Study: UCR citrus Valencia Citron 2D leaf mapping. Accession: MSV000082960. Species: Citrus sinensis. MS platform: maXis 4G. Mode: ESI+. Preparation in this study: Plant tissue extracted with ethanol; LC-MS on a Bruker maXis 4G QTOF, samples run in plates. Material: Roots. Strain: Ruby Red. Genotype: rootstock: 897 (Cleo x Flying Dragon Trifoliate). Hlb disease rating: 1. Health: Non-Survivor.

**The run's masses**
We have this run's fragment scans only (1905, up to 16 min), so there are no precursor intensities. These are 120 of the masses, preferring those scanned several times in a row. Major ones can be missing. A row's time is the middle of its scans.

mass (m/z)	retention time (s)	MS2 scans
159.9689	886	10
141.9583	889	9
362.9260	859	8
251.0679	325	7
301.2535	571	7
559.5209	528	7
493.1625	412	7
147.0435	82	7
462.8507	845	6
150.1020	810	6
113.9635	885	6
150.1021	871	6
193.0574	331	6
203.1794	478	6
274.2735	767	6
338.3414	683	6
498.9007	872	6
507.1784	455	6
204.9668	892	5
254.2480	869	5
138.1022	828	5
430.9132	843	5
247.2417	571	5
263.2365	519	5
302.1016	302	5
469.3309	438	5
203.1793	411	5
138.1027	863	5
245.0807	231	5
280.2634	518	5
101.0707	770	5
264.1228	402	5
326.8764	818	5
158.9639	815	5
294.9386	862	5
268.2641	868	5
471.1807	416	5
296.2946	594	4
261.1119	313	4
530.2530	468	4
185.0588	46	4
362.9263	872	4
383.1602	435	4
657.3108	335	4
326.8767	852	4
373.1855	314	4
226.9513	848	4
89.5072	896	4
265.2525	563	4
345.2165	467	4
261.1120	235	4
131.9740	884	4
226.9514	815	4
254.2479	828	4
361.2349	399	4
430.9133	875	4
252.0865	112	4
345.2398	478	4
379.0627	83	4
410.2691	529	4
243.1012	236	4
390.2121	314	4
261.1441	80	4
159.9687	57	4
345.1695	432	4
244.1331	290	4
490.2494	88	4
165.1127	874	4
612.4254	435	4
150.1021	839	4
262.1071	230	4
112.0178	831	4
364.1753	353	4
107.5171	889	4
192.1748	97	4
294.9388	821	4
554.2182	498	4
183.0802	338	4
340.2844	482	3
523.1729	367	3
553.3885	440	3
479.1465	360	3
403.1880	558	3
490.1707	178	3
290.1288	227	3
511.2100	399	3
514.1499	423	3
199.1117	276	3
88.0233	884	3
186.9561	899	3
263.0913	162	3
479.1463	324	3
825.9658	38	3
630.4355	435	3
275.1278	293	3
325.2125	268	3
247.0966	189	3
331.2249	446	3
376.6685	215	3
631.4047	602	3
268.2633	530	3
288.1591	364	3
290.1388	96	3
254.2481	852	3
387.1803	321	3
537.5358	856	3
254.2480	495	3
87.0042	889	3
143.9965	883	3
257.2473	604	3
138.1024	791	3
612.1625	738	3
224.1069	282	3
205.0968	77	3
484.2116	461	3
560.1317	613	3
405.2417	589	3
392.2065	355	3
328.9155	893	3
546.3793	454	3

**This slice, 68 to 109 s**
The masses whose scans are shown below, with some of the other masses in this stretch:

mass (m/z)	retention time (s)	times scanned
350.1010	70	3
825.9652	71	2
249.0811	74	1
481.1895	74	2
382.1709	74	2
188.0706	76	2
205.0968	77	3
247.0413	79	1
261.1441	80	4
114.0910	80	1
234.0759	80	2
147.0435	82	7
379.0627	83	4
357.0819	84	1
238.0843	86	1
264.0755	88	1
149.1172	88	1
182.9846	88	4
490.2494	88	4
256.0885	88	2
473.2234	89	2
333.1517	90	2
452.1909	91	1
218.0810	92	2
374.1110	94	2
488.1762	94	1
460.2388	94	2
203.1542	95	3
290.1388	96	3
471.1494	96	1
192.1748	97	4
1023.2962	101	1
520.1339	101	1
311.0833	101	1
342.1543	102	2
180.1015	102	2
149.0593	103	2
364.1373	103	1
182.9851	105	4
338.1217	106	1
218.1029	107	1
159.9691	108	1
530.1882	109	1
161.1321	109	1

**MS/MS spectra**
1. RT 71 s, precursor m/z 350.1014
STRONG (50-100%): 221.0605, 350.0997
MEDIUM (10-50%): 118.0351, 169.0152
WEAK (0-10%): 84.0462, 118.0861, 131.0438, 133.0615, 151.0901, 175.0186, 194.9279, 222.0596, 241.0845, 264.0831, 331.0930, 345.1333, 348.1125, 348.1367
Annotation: Neutral losses: C5H7NO3 to 221.0605. Low-mass fragments fit 118.0861 C5H12NO2+.

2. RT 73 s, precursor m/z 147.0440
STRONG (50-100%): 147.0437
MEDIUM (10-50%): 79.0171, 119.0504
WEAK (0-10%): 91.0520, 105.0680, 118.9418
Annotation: The ion is C9H7O2+.
Assigned peaks: m/z 79.0171 C5H3O+ (loss of C4H4O); m/z 119.0504 C8H7O+ (loss of CO); m/z 147.0437 C9H7O2+ (precursor)

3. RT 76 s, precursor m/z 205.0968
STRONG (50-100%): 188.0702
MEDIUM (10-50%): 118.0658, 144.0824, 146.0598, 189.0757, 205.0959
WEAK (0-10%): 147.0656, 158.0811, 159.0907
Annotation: [M+H]+, C11H12N2O2, C(c1c[nH]c2ccccc12)C(N)C(=O)O, Tryptophan [level 2] Could also be O=C(O)CNCc1c[nH]c2ccccc12.
Assigned peaks: m/z 118.0658 C8H8N+ (loss of C3H5NO2); m/z 146.0598 C9H8NO+ (loss of C2H5NO); m/z 159.0907 C10H11N2+ (loss of CH2O2); m/z 188.0702 C11H10NO2+ (loss of NH3); m/z 205.0959 C11H13N2O2+ (precursor)

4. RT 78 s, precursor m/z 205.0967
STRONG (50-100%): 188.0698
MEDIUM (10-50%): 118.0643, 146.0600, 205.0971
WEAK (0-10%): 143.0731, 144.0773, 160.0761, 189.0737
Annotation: Formula C11H12N2O2, ion [M+H]+. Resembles Tryptophan (NC(Cc1c[nH]c2ccccc12)C(=O)O) but not peak for peak; possibly an isomer. Alternative with the same formula: O=C(O)CNCc1c[nH]c2ccccc12.
Assigned peaks: m/z 118.0643 C8H8N+ (loss of C3H5NO2); m/z 146.0600 C9H8NO+ (loss of C2H5NO); m/z 188.0698 C11H10NO2+ (loss of NH3); m/z 205.0971 C11H13N2O2+ (precursor)

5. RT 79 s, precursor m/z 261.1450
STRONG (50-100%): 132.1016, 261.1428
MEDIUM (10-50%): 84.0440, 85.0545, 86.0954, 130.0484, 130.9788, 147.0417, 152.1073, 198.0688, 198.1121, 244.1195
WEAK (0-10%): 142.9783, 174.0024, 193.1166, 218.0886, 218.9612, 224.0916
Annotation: Tentative: gamma-Glutamylleucine (C11H20N2O5, [M+H]+), CC(C)CC(NC(=O)CCC(N)C(=O)O)C(=O)O, or a close isomer.
Assigned peaks: m/z 84.0440 C4H6NO+ (loss of C7H15NO4); m/z 86.0954 C5H12N+ (loss of C6H9NO5); m/z 130.0484 C5H8NO3+ (loss of C6H13NO2); m/z 132.1016 C6H14NO2+ (loss of C5H7NO3); m/z 152.1073 C9H14NO+ (loss of C2H7NO4); m/z 198.1121 C10H16NO3+ (loss of CH5NO2); m/z 244.1195 C11H18NO5+ (loss of NH3); m/z 261.1428 C11H21N2O5+ (precursor)

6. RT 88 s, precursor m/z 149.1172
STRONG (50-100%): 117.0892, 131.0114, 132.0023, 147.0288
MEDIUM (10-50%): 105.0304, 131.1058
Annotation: Best ion formula, uncertain: C7H17O3+.

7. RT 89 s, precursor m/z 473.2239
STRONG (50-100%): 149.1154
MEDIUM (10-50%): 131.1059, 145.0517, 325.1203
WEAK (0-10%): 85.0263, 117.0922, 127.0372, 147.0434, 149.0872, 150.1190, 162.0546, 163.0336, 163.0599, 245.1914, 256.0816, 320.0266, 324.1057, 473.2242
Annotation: Neutral losses: C12H20O10 to 149.1154. Low-mass fragments fit 117.0922 C6H13O2+.

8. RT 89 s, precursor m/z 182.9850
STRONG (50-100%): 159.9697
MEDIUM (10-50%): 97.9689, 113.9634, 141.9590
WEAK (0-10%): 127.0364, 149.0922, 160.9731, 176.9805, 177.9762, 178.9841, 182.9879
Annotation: Likely inorganic or metal-containing ion.

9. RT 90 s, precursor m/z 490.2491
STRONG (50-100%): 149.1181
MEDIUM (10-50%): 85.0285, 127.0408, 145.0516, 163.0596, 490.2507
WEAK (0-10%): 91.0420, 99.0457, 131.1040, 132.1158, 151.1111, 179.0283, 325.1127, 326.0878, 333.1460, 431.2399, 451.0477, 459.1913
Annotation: Low-mass fragments fit 85.0285 C4H5O2+.

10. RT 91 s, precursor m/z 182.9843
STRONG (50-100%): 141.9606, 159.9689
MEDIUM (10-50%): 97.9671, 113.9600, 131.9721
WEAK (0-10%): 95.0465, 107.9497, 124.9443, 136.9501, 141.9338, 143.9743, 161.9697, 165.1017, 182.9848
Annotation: Likely inorganic or metal-containing ion.

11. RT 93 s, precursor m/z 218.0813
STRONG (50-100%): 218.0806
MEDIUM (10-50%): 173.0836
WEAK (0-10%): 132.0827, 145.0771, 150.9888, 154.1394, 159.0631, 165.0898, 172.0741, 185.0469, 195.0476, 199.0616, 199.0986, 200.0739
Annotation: Ion C12H12NO3+, likely [M+H]+ of C12H11NO3; structure open.

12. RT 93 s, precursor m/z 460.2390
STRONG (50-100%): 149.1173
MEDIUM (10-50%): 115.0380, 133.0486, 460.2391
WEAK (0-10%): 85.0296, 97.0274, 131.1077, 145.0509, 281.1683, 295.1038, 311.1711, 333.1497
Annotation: Ion C18H38NO12+, likely [M+NH4]+ of C18H34O12; structure open.
Assigned peaks: m/z 85.0296 C4H5O2+; m/z 97.0274 C5H5O2+; m/z 115.0380 C5H7O3+; m/z 131.1077 C7H15O2+; m/z 133.0486 C5H9O4+; m/z 149.1173 C7H17O3+; m/z 311.1711 C13H27O8+ (loss of C5H11NO4); m/z 460.2391 C18H38NO12+ (precursor)

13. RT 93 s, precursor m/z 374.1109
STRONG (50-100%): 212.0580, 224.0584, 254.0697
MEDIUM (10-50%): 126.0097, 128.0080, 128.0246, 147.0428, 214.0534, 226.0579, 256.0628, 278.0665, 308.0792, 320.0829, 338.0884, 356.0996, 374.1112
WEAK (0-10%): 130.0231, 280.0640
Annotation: Neutral losses: H2O to 356.0996, 2 H2O to 338.0884, C6H10O5 to 212.0580. Ranked ion formulas (unconfirmed): C14H21N3O7P+ 0.44.

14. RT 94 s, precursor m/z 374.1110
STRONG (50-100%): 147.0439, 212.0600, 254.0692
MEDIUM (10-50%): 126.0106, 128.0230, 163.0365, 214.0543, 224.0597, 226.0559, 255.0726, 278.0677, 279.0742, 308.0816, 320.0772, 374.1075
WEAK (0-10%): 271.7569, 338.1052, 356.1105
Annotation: Neutral losses: 3 H2O to 320.0772, C6H10O5 to 212.0600. Ranked ion formulas (unconfirmed): C14H21N3O7P+ 0.11.

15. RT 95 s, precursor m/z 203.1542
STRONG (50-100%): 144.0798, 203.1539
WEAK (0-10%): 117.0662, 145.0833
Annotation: Ion C13H19N2+, likely [M+H]+ of C13H18N2; structure open. A better scan would help confirm this.
Assigned peaks: m/z 144.0798 C10H10N+ (loss of C3H9N); m/z 203.1539 C13H19N2+ (precursor)

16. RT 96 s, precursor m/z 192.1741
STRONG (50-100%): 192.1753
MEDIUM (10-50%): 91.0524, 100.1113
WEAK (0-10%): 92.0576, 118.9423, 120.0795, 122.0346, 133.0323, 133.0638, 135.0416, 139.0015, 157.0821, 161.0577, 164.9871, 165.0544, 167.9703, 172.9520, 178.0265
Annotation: Best ion formula, uncertain: C13H22N+.

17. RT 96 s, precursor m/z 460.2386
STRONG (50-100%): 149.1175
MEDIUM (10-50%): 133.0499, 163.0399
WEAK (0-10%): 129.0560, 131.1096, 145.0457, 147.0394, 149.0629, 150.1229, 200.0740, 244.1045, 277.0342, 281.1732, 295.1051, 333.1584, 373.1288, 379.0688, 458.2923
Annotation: Ion C18H38NO12+, likely [M+NH4]+ of C18H34O12; structure open. A better scan would help confirm this.
Assigned peaks: m/z 133.0499 C5H9O4+; m/z 149.1175 C7H17O3+; m/z 163.0399 C9H7O3+; m/z 244.1045 C7H18NO8+; m/z 281.1732 C16H25O4+

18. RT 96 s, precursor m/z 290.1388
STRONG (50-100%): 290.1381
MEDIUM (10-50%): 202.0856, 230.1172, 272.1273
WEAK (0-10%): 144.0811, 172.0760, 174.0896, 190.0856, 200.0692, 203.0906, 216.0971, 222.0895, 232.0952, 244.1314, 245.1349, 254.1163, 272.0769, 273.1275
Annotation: Ion C16H20NO4+, likely [M+H]+ of C16H19NO4; structure open. Class: Quinolines and derivatives.
Assigned peaks: m/z 144.0811 C10H10N+ (loss of C6H10O4); m/z 172.0760 C11H10NO+ (loss of C5H10O3); m/z 174.0896 C11H12NO+ (loss of C5H8O3); m/z 190.0856 C11H12NO2+ (loss of C5H8O2); m/z 200.0692 C12H10NO2+ (loss of C4H10O2); m/z 202.0856 C12H12NO2+ (loss of C4H8O2); m/z 222.0895 C15H12NO+; m/z 230.1172 C14H16NO2+ (loss of C2H4O2); m/z 232.0952 C13H14NO3+ (loss of C3H6O); m/z 244.1314 C15H18NO2+ (loss of CH2O2); m/z 254.1163 C16H16NO2+ (loss of 2 H2O); m/z 272.1273 C16H18NO3+ (loss of H2O); m/z 290.1381 C16H20NO4+ (precursor)

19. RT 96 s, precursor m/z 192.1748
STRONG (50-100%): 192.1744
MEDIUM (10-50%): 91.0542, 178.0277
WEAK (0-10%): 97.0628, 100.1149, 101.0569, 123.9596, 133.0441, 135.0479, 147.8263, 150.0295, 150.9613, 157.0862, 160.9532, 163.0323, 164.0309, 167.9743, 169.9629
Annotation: Best ion formula, uncertain: C13H22N+.

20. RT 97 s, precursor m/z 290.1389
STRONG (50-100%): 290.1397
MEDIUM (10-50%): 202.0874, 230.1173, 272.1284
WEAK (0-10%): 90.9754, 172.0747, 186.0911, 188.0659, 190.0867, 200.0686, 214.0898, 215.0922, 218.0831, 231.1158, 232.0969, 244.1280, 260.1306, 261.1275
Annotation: Ion C16H20NO4+, likely [M+H]+ of C16H19NO4; structure open.
Assigned peaks: m/z 172.0747 C11H10NO+ (loss of C5H10O3); m/z 186.0911 C12H12NO+ (loss of C4H8O3); m/z 190.0867 C11H12NO2+ (loss of C5H8O2); m/z 200.0686 C12H10NO2+ (loss of C4H10O2); m/z 202.0874 C12H12NO2+ (loss of C4H8O2); m/z 230.1173 C14H16NO2+ (loss of C2H4O2); m/z 232.0969 C13H14NO3+ (loss of C3H6O); m/z 272.1284 C16H18NO3+ (loss of H2O); m/z 290.1397 C16H20NO4+ (precursor)

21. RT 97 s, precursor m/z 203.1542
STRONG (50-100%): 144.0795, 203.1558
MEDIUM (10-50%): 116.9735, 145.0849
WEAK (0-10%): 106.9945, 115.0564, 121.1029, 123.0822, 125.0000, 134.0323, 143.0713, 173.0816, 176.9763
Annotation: Best ion formula, uncertain: C13H19N2+. A better scan would help confirm this.
Assigned peaks: m/z 144.0795 C10H10N+ (loss of C3H9N); m/z 203.1558 C13H19N2+ (precursor)
Candidates for C13H18N2 [M+H]+, with the chance of each: N-Isopropyltryptamine, CC(C)NCCc1c[nH]c2ccccc12 0.04; N-[1-(1H-indol-3-yl)ethyl]propan-2-amine, CC(C)NC(C)c1c[nH]c2ccccc12 0.03; Methylethyltryptamine, CCN(C)CCc1c[nH]c2ccccc12 0.03; other 0.90

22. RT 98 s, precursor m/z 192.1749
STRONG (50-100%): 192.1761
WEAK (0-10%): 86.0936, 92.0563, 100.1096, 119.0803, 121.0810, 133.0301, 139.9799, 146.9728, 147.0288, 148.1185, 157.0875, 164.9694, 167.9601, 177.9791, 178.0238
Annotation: Best ion formula, uncertain: C13H22N+. A better scan would help confirm this.

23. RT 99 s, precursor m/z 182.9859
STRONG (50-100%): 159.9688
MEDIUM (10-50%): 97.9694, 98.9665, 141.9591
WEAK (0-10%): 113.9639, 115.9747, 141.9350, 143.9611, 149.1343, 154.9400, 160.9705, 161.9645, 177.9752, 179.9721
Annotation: Likely inorganic or metal-containing ion.

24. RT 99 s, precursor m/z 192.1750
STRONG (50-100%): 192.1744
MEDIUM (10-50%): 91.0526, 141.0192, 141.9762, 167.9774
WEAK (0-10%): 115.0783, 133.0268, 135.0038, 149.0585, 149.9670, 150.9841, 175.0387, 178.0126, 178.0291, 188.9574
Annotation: Best ion formula, uncertain: C13H22N+. A better scan would help confirm this.

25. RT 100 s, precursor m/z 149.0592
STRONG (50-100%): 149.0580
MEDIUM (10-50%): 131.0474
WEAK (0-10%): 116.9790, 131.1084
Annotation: Ion C9H9O2+, likely [M+H]+ of C9H8O2; structure open.
Assigned peaks: m/z 131.0474 C9H7O+ (loss of H2O); m/z 149.0580 C9H9O2+ (precursor)
Candidates for C9H8O2 [M+H]+, with the chance of each: Cinnamic acid, O=C(O)C=Cc1ccccc1 0.37; other 0.63

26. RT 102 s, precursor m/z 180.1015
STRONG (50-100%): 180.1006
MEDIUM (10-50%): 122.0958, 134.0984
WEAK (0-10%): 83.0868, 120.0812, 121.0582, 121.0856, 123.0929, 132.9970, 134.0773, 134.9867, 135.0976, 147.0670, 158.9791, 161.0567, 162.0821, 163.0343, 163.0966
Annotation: Ion C10H14NO2+, likely [M+H]+ of C10H13NO2; structure open.

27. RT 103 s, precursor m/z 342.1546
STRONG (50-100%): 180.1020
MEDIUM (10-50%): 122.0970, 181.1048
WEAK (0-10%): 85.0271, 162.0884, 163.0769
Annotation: Ion C16H24NO7+, likely [M+H]+ of C16H23NO7; structure open.
Assigned peaks: m/z 85.0271 C4H5O2+; m/z 122.0970 C8H12N+; m/z 180.1020 C10H14NO2+ (loss of C6H10O5)

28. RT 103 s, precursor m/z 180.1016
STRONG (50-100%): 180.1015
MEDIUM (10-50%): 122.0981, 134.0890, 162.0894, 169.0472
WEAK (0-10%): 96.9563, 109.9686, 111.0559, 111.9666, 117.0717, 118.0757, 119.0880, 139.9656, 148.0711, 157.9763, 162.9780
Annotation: Best ion formula, uncertain: C10H14NO2+.

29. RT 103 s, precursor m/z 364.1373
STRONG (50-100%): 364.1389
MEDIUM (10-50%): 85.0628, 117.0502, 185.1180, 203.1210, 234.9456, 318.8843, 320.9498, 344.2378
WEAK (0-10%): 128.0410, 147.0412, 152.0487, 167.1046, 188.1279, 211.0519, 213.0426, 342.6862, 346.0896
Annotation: Appears at about the same time as scan 27, and the two masses fit one molecule, C16H23NO7, as [M+H]+ there and [M+Na]+ here. That would make the ion C16H23NNaO7+.

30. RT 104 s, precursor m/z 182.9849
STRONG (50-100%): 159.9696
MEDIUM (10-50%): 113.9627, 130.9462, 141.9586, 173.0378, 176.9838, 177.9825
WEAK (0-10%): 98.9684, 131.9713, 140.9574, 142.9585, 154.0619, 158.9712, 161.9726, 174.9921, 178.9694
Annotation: Likely inorganic or metal-containing ion.

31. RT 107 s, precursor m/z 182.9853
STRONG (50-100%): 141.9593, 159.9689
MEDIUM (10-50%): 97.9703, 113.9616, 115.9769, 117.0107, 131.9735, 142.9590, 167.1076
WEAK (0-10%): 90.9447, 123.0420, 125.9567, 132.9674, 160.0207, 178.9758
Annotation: Likely inorganic or metal-containing ion.

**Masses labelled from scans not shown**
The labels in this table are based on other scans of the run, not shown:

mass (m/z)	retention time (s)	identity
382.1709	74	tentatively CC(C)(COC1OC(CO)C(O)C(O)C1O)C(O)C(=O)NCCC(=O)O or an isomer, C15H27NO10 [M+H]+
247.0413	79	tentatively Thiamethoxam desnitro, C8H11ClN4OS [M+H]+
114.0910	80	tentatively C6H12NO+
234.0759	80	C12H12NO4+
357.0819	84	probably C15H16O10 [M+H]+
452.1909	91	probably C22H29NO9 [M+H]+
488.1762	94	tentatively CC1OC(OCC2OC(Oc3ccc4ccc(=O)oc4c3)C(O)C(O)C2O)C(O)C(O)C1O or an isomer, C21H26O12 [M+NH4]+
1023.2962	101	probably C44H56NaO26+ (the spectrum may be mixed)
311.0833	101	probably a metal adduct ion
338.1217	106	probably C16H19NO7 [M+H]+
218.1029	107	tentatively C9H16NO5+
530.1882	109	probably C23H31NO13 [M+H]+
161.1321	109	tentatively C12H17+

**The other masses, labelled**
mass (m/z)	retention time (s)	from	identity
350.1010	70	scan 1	unknown
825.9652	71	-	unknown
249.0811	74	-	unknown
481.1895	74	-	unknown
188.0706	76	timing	probably [M+H-NH3]+ of the molecule that gives 205.0968 (putatively Tryptophan or an isomer)
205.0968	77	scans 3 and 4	putatively Tryptophan or an isomer, C11H12N2O2 [M+H]+
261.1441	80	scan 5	tentatively gamma-Glutamylleucine or an isomer, C11H20N2O5 [M+H]+
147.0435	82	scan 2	C9H7O2+
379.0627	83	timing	probably [M+Na]+ of the molecule that gives 357.0819 (C15H16O10)
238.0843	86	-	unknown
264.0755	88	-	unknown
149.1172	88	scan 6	tentatively C7H17O3+
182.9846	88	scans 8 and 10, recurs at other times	probably an inorganic or metal-containing ion (perhaps background, or a peak's tail)
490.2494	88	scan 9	unknown
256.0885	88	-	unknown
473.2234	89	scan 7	unknown
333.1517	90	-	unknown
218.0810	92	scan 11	probably C12H11NO3 [M+H]+
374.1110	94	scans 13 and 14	unknown
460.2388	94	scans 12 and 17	probably C18H34O12 [M+NH4]+
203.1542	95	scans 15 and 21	probably C13H18N2 [M+H]+
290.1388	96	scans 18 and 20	probably C16H19NO4 [M+H]+
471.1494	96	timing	probably [M+H]+ of the molecule that gives 488.1762 (C21H26O12)
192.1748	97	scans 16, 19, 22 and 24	tentatively C13H22N+
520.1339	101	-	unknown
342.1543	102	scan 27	probably C16H23NO7 [M+H]+
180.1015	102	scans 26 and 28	probably C10H13NO2 [M+H]+
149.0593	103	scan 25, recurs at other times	probably C9H8O2 [M+H]+ (perhaps background, or a peak's tail)
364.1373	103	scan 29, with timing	probably [M+Na]+ of the molecule that gives 342.1543 (C16H23NO7)
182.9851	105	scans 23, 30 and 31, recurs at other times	probably an inorganic or metal-containing ion (perhaps background, or a peak's tail)
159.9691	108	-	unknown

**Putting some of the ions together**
- At 77 s, 2 masses probably come from one molecule, putatively Tryptophan or an isomer (C11H12N2O2): 205.0968 [M+H]+ and 188.0706 [M+H-NH3]+.
- At 84 s, 2 masses probably come from one molecule, C15H16O10: 357.0819 [M+H]+ and 379.0627 [M+Na]+.
- At 94 s, 2 masses probably come from one molecule, tentatively CC1OC(OCC2OC(Oc3ccc4ccc(=O)oc4c3)C(O)C(O)C2O)C(O)C(O)C1O or an isomer (C21H26O12): 488.1762 [M+NH4]+ and 471.1494 [M+H]+.
- At 102 s, 2 masses probably come from one molecule, C16H23NO7: 342.1543 [M+H]+ and 364.1373 [M+Na]+.